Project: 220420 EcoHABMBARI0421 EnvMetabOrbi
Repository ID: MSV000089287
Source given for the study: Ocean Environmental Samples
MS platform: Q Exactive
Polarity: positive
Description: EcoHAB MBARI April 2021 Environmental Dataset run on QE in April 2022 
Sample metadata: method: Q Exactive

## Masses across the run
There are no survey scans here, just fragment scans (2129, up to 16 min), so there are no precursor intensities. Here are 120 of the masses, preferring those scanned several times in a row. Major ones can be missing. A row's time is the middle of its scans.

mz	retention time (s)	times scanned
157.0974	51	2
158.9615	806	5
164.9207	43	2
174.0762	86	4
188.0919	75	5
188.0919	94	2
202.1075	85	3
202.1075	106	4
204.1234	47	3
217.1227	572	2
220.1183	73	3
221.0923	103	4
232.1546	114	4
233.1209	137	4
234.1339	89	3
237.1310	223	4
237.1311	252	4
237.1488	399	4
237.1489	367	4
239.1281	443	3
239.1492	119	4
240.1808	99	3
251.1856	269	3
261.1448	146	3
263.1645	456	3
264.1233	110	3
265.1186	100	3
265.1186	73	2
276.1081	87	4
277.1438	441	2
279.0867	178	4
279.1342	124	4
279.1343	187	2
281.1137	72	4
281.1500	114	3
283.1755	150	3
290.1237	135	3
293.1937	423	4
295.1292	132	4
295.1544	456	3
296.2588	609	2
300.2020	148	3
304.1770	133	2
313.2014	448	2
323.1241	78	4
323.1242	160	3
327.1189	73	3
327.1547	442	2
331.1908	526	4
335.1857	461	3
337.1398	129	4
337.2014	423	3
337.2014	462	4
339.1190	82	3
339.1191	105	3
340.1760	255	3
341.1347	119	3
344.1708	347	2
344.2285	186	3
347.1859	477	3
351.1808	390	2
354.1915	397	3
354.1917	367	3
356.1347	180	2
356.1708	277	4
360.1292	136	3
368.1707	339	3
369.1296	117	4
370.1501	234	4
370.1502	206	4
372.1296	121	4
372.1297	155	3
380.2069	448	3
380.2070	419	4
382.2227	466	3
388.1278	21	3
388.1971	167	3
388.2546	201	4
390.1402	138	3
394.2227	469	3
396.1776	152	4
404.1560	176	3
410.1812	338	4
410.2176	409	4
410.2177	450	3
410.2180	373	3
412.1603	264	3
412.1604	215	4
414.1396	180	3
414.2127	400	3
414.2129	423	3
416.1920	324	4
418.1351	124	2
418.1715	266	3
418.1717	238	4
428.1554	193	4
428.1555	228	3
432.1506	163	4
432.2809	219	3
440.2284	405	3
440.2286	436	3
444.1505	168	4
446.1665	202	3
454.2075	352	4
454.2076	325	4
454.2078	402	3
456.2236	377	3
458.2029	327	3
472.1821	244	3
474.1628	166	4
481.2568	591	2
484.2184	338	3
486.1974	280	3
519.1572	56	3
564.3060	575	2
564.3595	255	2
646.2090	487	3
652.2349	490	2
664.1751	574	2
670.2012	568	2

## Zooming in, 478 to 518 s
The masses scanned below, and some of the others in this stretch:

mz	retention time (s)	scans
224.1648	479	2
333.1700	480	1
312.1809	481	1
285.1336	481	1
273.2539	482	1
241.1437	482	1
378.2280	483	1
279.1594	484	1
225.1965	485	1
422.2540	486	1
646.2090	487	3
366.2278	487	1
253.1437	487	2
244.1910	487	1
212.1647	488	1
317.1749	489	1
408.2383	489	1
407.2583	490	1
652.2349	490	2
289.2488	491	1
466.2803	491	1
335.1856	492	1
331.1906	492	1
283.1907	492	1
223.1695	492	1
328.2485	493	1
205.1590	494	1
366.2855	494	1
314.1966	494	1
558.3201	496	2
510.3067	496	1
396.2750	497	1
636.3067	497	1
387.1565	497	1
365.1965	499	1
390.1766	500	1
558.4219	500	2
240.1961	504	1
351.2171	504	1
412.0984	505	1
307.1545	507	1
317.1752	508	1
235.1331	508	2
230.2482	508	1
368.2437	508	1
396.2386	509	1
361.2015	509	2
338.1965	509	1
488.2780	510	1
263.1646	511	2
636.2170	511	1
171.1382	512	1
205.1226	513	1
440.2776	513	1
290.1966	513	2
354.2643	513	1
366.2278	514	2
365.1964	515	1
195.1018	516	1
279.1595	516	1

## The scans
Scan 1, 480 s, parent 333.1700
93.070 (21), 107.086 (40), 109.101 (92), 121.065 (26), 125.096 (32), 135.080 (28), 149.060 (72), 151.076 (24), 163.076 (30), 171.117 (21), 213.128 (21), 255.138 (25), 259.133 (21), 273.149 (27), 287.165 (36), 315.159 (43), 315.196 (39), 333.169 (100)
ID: The ion is C19H25O5+.
Assigned peaks:
333.169 precursor
315.159 C19H23O4+ (H2O lost)
287.165 C18H23O3+ (CH2O2 lost)
273.149 C17H21O3+ (C2H4O2 lost)
259.133 C16H19O3+ (C3H6O2 lost)
255.138 C17H19O2+ (C2H6O3 lost)
213.128 C15H17O+
171.117 C13H15+
163.076 C10H11O2+
151.076 C9H11O2+
149.060 C9H9O2+
135.080 C9H11O+
125.096 C8H13O+
121.065 C8H9O+
109.101 C8H13+
107.086 C8H11+
93.070 C7H9+

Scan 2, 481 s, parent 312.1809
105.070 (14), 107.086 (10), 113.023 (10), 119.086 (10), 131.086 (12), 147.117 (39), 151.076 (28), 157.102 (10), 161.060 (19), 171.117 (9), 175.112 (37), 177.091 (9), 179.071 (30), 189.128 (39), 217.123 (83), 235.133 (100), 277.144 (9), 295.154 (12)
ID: The ion is C16H26NO5+.
Assigned peaks:
295.154 C16H23O5+ (NH3 lost)
277.144 C16H21O4+ (H2O + NH3 lost)
235.133 C14H19O3+ (C2H7NO2 lost)
217.123 C14H17O2+
189.128 C13H17O+
179.071 C10H11O3+
177.091 C11H13O2+
175.112 C12H15O+
171.117 C13H15+
161.060 C10H9O2+
157.102 C12H13+
151.076 C9H11O2+
147.117 C11H15+
131.086 C10H11+
119.086 C9H11+
113.023 C5H5O3+
107.086 C8H11+
105.070 C8H9+

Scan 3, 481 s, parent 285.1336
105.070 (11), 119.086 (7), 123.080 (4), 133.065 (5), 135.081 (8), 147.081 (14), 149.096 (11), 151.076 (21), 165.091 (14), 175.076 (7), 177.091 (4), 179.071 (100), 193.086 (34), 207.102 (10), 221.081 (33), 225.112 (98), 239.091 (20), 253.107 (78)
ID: Ion C14H21O6+, likely [M+H]+ of C14H20O6; structure open.
Assigned peaks:
253.107 C13H17O5+ (CH4O lost)
239.091 C12H15O5+ (C2H6O lost)
225.112 C12H17O4+ (C2H4O2 lost)
221.081 C12H13O4+
207.102 C12H15O3+ (C2H6O3 lost)
193.086 C11H13O3+ (C3H8O3 lost)
179.071 C10H11O3+
177.091 C11H13O2+
175.076 C11H11O2+
165.091 C10H13O2+
151.076 C9H11O2+
149.096 C10H13O+
147.081 C10H11O+
135.081 C9H11O+
133.065 C9H9O+
123.080 C8H11O+
119.086 C9H11+
105.070 C8H9+

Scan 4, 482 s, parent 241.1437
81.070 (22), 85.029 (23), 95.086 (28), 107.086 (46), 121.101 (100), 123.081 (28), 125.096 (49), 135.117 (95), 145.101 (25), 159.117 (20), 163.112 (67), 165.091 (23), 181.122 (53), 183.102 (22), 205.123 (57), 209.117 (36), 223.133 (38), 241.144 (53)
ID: Ion C13H21O4+, likely [M+H]+ of C13H20O4; structure open.
Assigned peaks:
241.144 precursor
223.133 C13H19O3+ (H2O lost)
209.117 C12H17O3+ (CH4O lost)
205.123 C13H17O2+ (2 H2O lost)
183.102 C10H15O3+ (C3H6O lost)
181.122 C11H17O2+ (C2H4O2 lost)
165.091 C10H13O2+ (C3H8O2 lost)
163.112 C11H15O+ (C2H6O3 lost)
159.117 C12H15+
145.101 C11H13+
135.117 C10H15+
125.096 C8H13O+
123.081 C8H11O+
121.101 C9H13+
107.086 C8H11+
95.086 C7H11+
85.029 C4H5O2+
81.070 C6H9+

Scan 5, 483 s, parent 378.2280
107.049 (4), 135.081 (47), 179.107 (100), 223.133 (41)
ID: The ion is C21H32NO5+. Class: Benzene and substituted derivatives.
Assigned peaks:
223.133 C13H19O3+
179.107 C11H15O2+
135.081 C9H11O+

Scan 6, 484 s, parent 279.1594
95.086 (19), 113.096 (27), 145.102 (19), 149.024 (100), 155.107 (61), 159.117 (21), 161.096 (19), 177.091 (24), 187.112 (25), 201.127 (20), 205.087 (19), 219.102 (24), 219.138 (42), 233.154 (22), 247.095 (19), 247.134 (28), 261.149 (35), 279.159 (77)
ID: Ion C16H23O4+, likely [M+H]+ of C16H22O4; structure open.
Assigned peaks:
279.159 precursor
261.149 C16H21O3+ (H2O lost)
247.134 C15H19O3+ (CH4O lost)
233.154 C15H21O2+ (CH2O2 lost)
219.138 C14H19O2+ (C2H4O2 lost)
219.102 C13H15O3+ (C3H8O lost)
205.087 C12H13O3+ (C4H10O lost)
201.127 C14H17O+ (C2H6O3 lost)
187.112 C13H15O+ (C3H8O3 lost)
177.091 C11H13O2+
161.096 C11H13O+
159.117 C12H15+
155.107 C9H15O2+
149.024 C8H5O3+
145.102 C11H13+
113.096 C7H13O+
95.086 C7H11+

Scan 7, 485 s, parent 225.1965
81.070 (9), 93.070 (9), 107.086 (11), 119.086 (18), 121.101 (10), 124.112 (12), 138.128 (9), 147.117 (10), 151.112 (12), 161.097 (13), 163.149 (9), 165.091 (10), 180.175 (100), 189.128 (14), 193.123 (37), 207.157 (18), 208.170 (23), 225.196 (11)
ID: The ion is C13H25N2O+.
Assigned peaks:
225.196 precursor
208.170 C13H22NO+ (NH3 lost)
180.175 C12H22N+ (CH3NO lost)
163.149 C12H19+ (CH6N2O lost)
151.112 C10H15O+ (C3H10N2 lost)
147.117 C11H15+
138.128 C9H16N+ (C4H9NO lost)
124.112 C8H14N+
121.101 C9H13+
119.086 C9H11+
107.086 C8H11+
93.070 C7H9+
81.070 C6H9+

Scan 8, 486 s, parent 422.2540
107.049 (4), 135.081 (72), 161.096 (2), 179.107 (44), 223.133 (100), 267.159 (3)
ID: The ion is C23H36NO6+. Class: Benzene and substituted derivatives.
Assigned peaks:
223.133 C13H19O3+
179.107 C11H15O2+
135.081 C9H11O+
107.049 C7H7O+

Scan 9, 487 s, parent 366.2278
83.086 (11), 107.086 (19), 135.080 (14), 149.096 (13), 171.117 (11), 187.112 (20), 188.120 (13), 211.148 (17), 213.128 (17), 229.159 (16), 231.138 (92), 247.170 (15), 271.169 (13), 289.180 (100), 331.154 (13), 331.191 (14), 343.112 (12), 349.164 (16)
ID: Ion C20H32NO5+, likely [M+NH4]+ of C20H28O5; structure open.
Assigned peaks:
331.191 C20H27O4+ (H2O + NH3 lost)
289.180 C18H25O3+ (C2H7NO2 lost)
271.169 C18H23O2+
247.170 C16H23O2+
231.138 C15H19O2+
229.159 C16H21O+
188.120 C13H16O+•
187.112 C13H15O+
171.117 C13H15+
149.096 C10H13O+
135.080 C9H11O+
107.086 C8H11+
83.086 C6H11+

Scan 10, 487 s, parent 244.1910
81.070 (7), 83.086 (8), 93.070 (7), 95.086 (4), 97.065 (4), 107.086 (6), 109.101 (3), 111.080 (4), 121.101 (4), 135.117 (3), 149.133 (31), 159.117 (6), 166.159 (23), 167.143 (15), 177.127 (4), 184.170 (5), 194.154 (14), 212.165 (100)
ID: The ion is C13H26NO3+. Class: Fatty Acyls.
Assigned peaks:
212.165 C12H22NO2+ (CH4O lost)
194.154 C12H20NO+
184.170 C11H22NO+ (C2H4O2 lost)
177.127 C12H17O+
167.143 C11H19O+ (C2H7NO2 lost)
166.159 C11H20N+ (C2H6O3 lost)
159.117 C12H15+
149.133 C11H17+
121.101 C9H13+
107.086 C8H11+
93.070 C7H9+
83.086 C6H11+
81.070 C6H9+

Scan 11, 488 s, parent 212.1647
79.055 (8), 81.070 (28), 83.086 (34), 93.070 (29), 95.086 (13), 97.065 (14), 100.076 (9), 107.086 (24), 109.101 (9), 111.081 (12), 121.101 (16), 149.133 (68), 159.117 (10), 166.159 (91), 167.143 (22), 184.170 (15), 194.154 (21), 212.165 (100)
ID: The ion is C12H22NO2+.
Assigned peaks:
212.165 precursor
194.154 C12H20NO+ (H2O lost)
184.170 C11H22NO+ (CO lost)
167.143 C11H19O+ (CH3NO lost)
166.159 C11H20N+ (CH2O2 lost)
159.117 C12H15+ (2 H2O + NH3 lost)
149.133 C11H17+ (CH5NO2 lost)
121.101 C9H13+ (C3H9NO2 lost)
111.081 C7H11O+
109.101 C8H13+
107.086 C8H11+
100.076 C5H10NO+
97.065 C6H9O+
95.086 C7H11+
93.070 C7H9+
83.086 C6H11+
81.070 C6H9+
79.055 C6H7+

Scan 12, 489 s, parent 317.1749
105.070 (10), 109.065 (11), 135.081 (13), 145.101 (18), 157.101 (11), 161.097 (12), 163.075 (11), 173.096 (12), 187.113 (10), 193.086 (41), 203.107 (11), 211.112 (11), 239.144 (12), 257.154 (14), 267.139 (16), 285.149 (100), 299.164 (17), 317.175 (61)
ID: The ion is C19H25O4+.
Assigned peaks:
317.175 precursor
299.164 C19H23O3+ (H2O lost)
285.149 C18H21O3+ (CH4O lost)
267.139 C18H19O2+
257.154 C17H21O2+ (C2H4O2 lost)
239.144 C17H19O+ (C2H6O3 lost)
211.112 C15H15O+
203.107 C13H15O2+
193.086 C11H13O3+
187.113 C13H15O+
173.096 C12H13O+
163.075 C10H11O2+
161.097 C11H13O+
157.101 C12H13+
145.101 C11H13+
135.081 C9H11O+
109.065 C7H9O+
105.070 C8H9+

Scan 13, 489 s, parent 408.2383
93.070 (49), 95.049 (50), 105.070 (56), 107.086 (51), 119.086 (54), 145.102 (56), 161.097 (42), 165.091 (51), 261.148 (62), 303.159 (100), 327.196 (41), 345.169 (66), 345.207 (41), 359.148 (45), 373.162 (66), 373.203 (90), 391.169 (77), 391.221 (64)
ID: Ion C22H34NO6+, likely [M+NH4]+ of C22H30O6; structure open.
Assigned peaks:
345.207 C21H29O4+ (CH5NO2 lost)
327.196 C21H27O3+
303.159 C18H23O4+
165.091 C10H13O2+
161.097 C11H13O+
145.102 C11H13+
119.086 C9H11+
107.086 C8H11+
105.070 C8H9+
95.049 C6H7O+
93.070 C7H9+

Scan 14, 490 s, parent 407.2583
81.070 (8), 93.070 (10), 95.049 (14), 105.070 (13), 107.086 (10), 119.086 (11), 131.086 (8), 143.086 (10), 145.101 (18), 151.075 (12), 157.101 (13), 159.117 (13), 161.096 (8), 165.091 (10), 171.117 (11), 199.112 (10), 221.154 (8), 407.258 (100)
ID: Tentative composition C27H35O3+.
Assigned peaks:
407.258 precursor
221.154 C14H21O2+
199.112 C14H15O+
171.117 C13H15+
165.091 C10H13O2+
161.096 C11H13O+
159.117 C12H15+
157.101 C12H13+
151.075 C9H11O2+
145.101 C11H13+
143.086 C11H11+
131.086 C10H11+
119.086 C9H11+
107.086 C8H11+
105.070 C8H9+
95.049 C6H7O+
93.070 C7H9+
81.070 C6H9+

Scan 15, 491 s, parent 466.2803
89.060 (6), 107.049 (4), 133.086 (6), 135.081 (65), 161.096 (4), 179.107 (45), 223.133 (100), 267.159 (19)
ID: The ion is C25H40NO7+. Class: Benzene and substituted derivatives.
Assigned peaks:
267.159 C15H23O4+
223.133 C13H19O3+
179.107 C11H15O2+
161.096 C11H13O+
135.081 C9H11O+
107.049 C7H7O+

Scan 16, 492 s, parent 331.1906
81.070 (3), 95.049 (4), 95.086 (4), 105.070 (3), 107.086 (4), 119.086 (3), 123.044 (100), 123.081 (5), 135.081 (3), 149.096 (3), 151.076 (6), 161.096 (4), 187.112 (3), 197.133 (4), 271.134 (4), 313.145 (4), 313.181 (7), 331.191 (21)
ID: The ion is C20H27O4+.
Assigned peaks:
331.191 precursor
313.181 C20H25O3+ (H2O lost)
151.076 C9H11O2+
123.081 C8H11O+
123.044 C7H7O2+
107.086 C8H11+

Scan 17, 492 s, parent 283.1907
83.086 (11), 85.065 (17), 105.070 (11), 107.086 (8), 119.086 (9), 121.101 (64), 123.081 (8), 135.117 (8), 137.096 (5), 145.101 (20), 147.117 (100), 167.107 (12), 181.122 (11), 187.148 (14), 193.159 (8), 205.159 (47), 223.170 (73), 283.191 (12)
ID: The ion is C16H27O4+.
Assigned peaks:
283.191 precursor
223.170 C14H23O2+ (C2H4O2 lost)
205.159 C14H21O+ (C2H6O3 lost)
193.159 C13H21O+ (C3H6O3 lost)
187.148 C14H19+
181.122 C11H17O2+
167.107 C10H15O2+
147.117 C11H15+
145.101 C11H13+
137.096 C9H13O+
135.117 C10H15+
123.081 C8H11O+
121.101 C9H13+
119.086 C9H11+
107.086 C8H11+
105.070 C8H9+
85.065 C5H9O+
83.086 C6H11+

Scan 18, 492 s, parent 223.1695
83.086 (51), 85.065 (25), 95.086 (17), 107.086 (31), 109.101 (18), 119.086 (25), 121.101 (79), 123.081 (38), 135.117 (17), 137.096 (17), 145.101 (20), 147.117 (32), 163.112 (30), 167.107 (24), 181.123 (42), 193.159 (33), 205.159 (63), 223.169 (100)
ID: The ion is C14H23O2+.
Assigned peaks:
223.169 precursor
205.159 C14H21O+ (H2O lost)
193.159 C13H21O+ (CH2O lost)
181.123 C11H17O2+ (C3H6 lost)
167.107 C10H15O2+ (C4H8 lost)
163.112 C11H15O+ (C3H8O lost)
147.117 C11H15+ (C3H8O2 lost)
145.101 C11H13+
137.096 C9H13O+ (C5H10O lost)
135.117 C10H15+ (C4H8O2 lost)
123.081 C8H11O+
121.101 C9H13+
119.086 C9H11+
109.101 C8H13+
107.086 C8H11+
95.086 C7H11+
85.065 C5H9O+
83.086 C6H11+

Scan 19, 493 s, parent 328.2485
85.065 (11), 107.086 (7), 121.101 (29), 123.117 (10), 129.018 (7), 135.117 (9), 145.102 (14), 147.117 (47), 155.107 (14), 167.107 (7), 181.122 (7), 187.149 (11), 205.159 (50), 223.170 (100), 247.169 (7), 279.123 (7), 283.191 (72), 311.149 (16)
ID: Ion C18H34NO4+, likely [M+NH4]+ of C18H30O4; structure open.
Assigned peaks:
283.191 C16H27O4+ (C2H7N lost)
247.169 C16H23O2+
223.170 C14H23O2+
181.122 C11H17O2+
167.107 C10H15O2+
155.107 C9H15O2+
147.117 C11H15+
145.102 C11H13+
135.117 C10H15+
129.018 C5H5O4+
123.117 C9H15+
121.101 C9H13+
107.086 C8H11+
85.065 C5H9O+

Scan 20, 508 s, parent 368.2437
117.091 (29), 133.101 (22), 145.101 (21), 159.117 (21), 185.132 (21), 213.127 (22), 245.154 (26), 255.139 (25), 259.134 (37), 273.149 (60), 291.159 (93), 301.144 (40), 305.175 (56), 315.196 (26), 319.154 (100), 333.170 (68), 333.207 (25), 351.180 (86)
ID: Ion C20H34NO5+, likely [M+NH4]+ of C20H30O5; structure open.
Assigned peaks:
333.207 C20H29O4+ (H2O + NH3 lost)
315.196 C20H27O3+ (2 H2O + NH3 lost)
305.175 C18H25O4+
291.159 C17H23O4+
273.149 C17H21O3+
255.139 C17H19O2+
185.132 C14H17+
159.117 C12H15+
145.101 C11H13+
133.101 C10H13+
117.091 C6H13O2+

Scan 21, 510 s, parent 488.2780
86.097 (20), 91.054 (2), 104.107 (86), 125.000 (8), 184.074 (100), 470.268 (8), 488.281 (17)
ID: Lipid: LPC 16:4 (C24H42NO7P, [M+H]+).
Assigned peaks:
488.281 precursor
470.268 C24H41NO6P+ (H2O lost)
184.074 C5H15NO4P+
125.000 C2H6O4P+
104.107 C5H14NO+
86.097 C5H12N+

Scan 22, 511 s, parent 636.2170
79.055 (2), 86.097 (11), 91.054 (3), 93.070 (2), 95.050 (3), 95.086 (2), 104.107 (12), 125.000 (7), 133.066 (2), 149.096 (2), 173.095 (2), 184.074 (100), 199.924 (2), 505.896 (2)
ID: By mass alone: 104.107 C5H14NO+, 86.097 C5H12N+.

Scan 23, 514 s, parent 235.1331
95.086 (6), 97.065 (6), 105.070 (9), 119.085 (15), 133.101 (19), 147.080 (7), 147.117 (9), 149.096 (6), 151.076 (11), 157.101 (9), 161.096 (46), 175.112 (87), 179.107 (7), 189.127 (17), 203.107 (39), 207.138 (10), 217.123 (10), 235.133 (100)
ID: The ion is C14H19O3+.
Assigned peaks:
235.133 precursor
217.123 C14H17O2+ (H2O lost)
207.138 C13H19O2+ (CO lost)
203.107 C13H15O2+ (CH4O lost)
189.127 C13H17O+ (CH2O2 lost)
179.107 C11H15O2+ (C3H4O lost)
175.112 C12H15O+ (C2H4O2 lost)
161.096 C11H13O+ (C3H6O2 lost)
157.101 C12H13+ (C2H6O3 lost)
151.076 C9H11O2+ (C5H8O lost)
149.096 C10H13O+ (C4H6O2 lost)
147.117 C11H15+ (C3H4O3 lost)
147.080 C10H11O+ (C4H8O2 lost)
133.101 C10H13+
119.085 C9H11+
105.070 C8H9+
97.065 C6H9O+
95.086 C7H11+

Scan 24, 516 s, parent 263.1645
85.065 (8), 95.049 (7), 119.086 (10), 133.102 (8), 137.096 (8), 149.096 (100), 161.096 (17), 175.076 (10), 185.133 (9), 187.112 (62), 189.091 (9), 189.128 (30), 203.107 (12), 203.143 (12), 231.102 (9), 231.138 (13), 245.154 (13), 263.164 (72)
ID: Ion C16H23O3+, likely [M+H]+ of C16H22O3; structure open.
Assigned peaks:
263.164 precursor
245.154 C16H21O2+ (H2O lost)
231.138 C15H19O2+ (CH4O lost)
203.143 C14H19O+ (C2H4O2 lost)
203.107 C13H15O2+ (C3H8O lost)
189.128 C13H17O+ (C3H6O2 lost)
189.091 C12H13O2+ (C4H10O lost)
187.112 C13H15O+ (C3H8O2 lost)
185.133 C14H17+ (C2H6O3 lost)
175.076 C11H11O2+ (C5H12O lost)
161.096 C11H13O+
149.096 C10H13O+
137.096 C9H13O+
133.102 C10H13+
119.086 C9H11+
95.049 C6H7O+
85.065 C5H9O+

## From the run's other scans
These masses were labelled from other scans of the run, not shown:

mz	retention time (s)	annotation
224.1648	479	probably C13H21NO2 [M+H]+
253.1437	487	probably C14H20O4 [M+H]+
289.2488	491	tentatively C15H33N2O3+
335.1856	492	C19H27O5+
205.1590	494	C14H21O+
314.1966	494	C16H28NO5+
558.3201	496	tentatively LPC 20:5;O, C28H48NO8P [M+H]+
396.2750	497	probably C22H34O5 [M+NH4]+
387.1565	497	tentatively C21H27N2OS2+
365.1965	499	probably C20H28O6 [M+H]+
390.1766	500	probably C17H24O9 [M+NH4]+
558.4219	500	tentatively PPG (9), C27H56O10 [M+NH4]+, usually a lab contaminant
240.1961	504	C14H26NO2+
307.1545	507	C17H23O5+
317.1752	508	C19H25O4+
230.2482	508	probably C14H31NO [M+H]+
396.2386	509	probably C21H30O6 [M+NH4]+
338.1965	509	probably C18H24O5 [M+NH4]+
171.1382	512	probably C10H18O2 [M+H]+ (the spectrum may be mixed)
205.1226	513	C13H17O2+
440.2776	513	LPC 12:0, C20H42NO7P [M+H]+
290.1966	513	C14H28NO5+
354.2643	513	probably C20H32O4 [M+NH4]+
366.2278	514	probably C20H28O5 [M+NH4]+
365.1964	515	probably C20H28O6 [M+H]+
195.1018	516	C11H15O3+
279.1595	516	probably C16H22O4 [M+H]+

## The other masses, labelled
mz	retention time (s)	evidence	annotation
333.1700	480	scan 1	C19H25O5+
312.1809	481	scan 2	C16H26NO5+
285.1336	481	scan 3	probably C14H20O6 [M+H]+
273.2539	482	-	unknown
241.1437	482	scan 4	probably C13H20O4 [M+H]+
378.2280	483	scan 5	C21H32NO5+
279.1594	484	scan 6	probably C16H22O4 [M+H]+
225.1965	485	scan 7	C13H25N2O+
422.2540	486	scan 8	C23H36NO6+
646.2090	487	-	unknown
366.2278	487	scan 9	probably C20H28O5 [M+NH4]+
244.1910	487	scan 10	C13H26NO3+
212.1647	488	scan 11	C12H22NO2+
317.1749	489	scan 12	C19H25O4+
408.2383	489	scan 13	probably C22H30O6 [M+NH4]+
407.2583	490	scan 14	tentatively C27H35O3+
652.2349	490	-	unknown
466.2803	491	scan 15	C25H40NO7+
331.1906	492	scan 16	C20H27O4+
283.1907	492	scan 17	C16H27O4+
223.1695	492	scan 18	C14H23O2+
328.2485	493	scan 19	probably C18H30O4 [M+NH4]+
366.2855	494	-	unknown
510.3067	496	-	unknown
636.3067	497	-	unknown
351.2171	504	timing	probably [M+H]+ of the molecule that gives 368.2437 (C20H30O5)
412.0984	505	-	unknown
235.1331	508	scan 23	C14H19O3+
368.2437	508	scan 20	probably C20H30O5 [M+NH4]+
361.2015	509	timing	probably [M+H-H2O]+ of the molecule that gives 396.2386 (C21H30O6)
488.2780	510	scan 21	LPC 16:4, C24H42NO7P [M+H]+
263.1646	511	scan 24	probably C16H22O3 [M+H]+
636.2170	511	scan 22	unknown

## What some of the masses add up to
- At 508 s, 2 masses probably come from one molecule, C20H30O5: 368.2437 [M+NH4]+ and 351.2171 [M+H]+.
- At 509 s, 2 masses probably come from one molecule, C21H30O6: 396.2386 [M+NH4]+ and 361.2015 [M+H-H2O]+.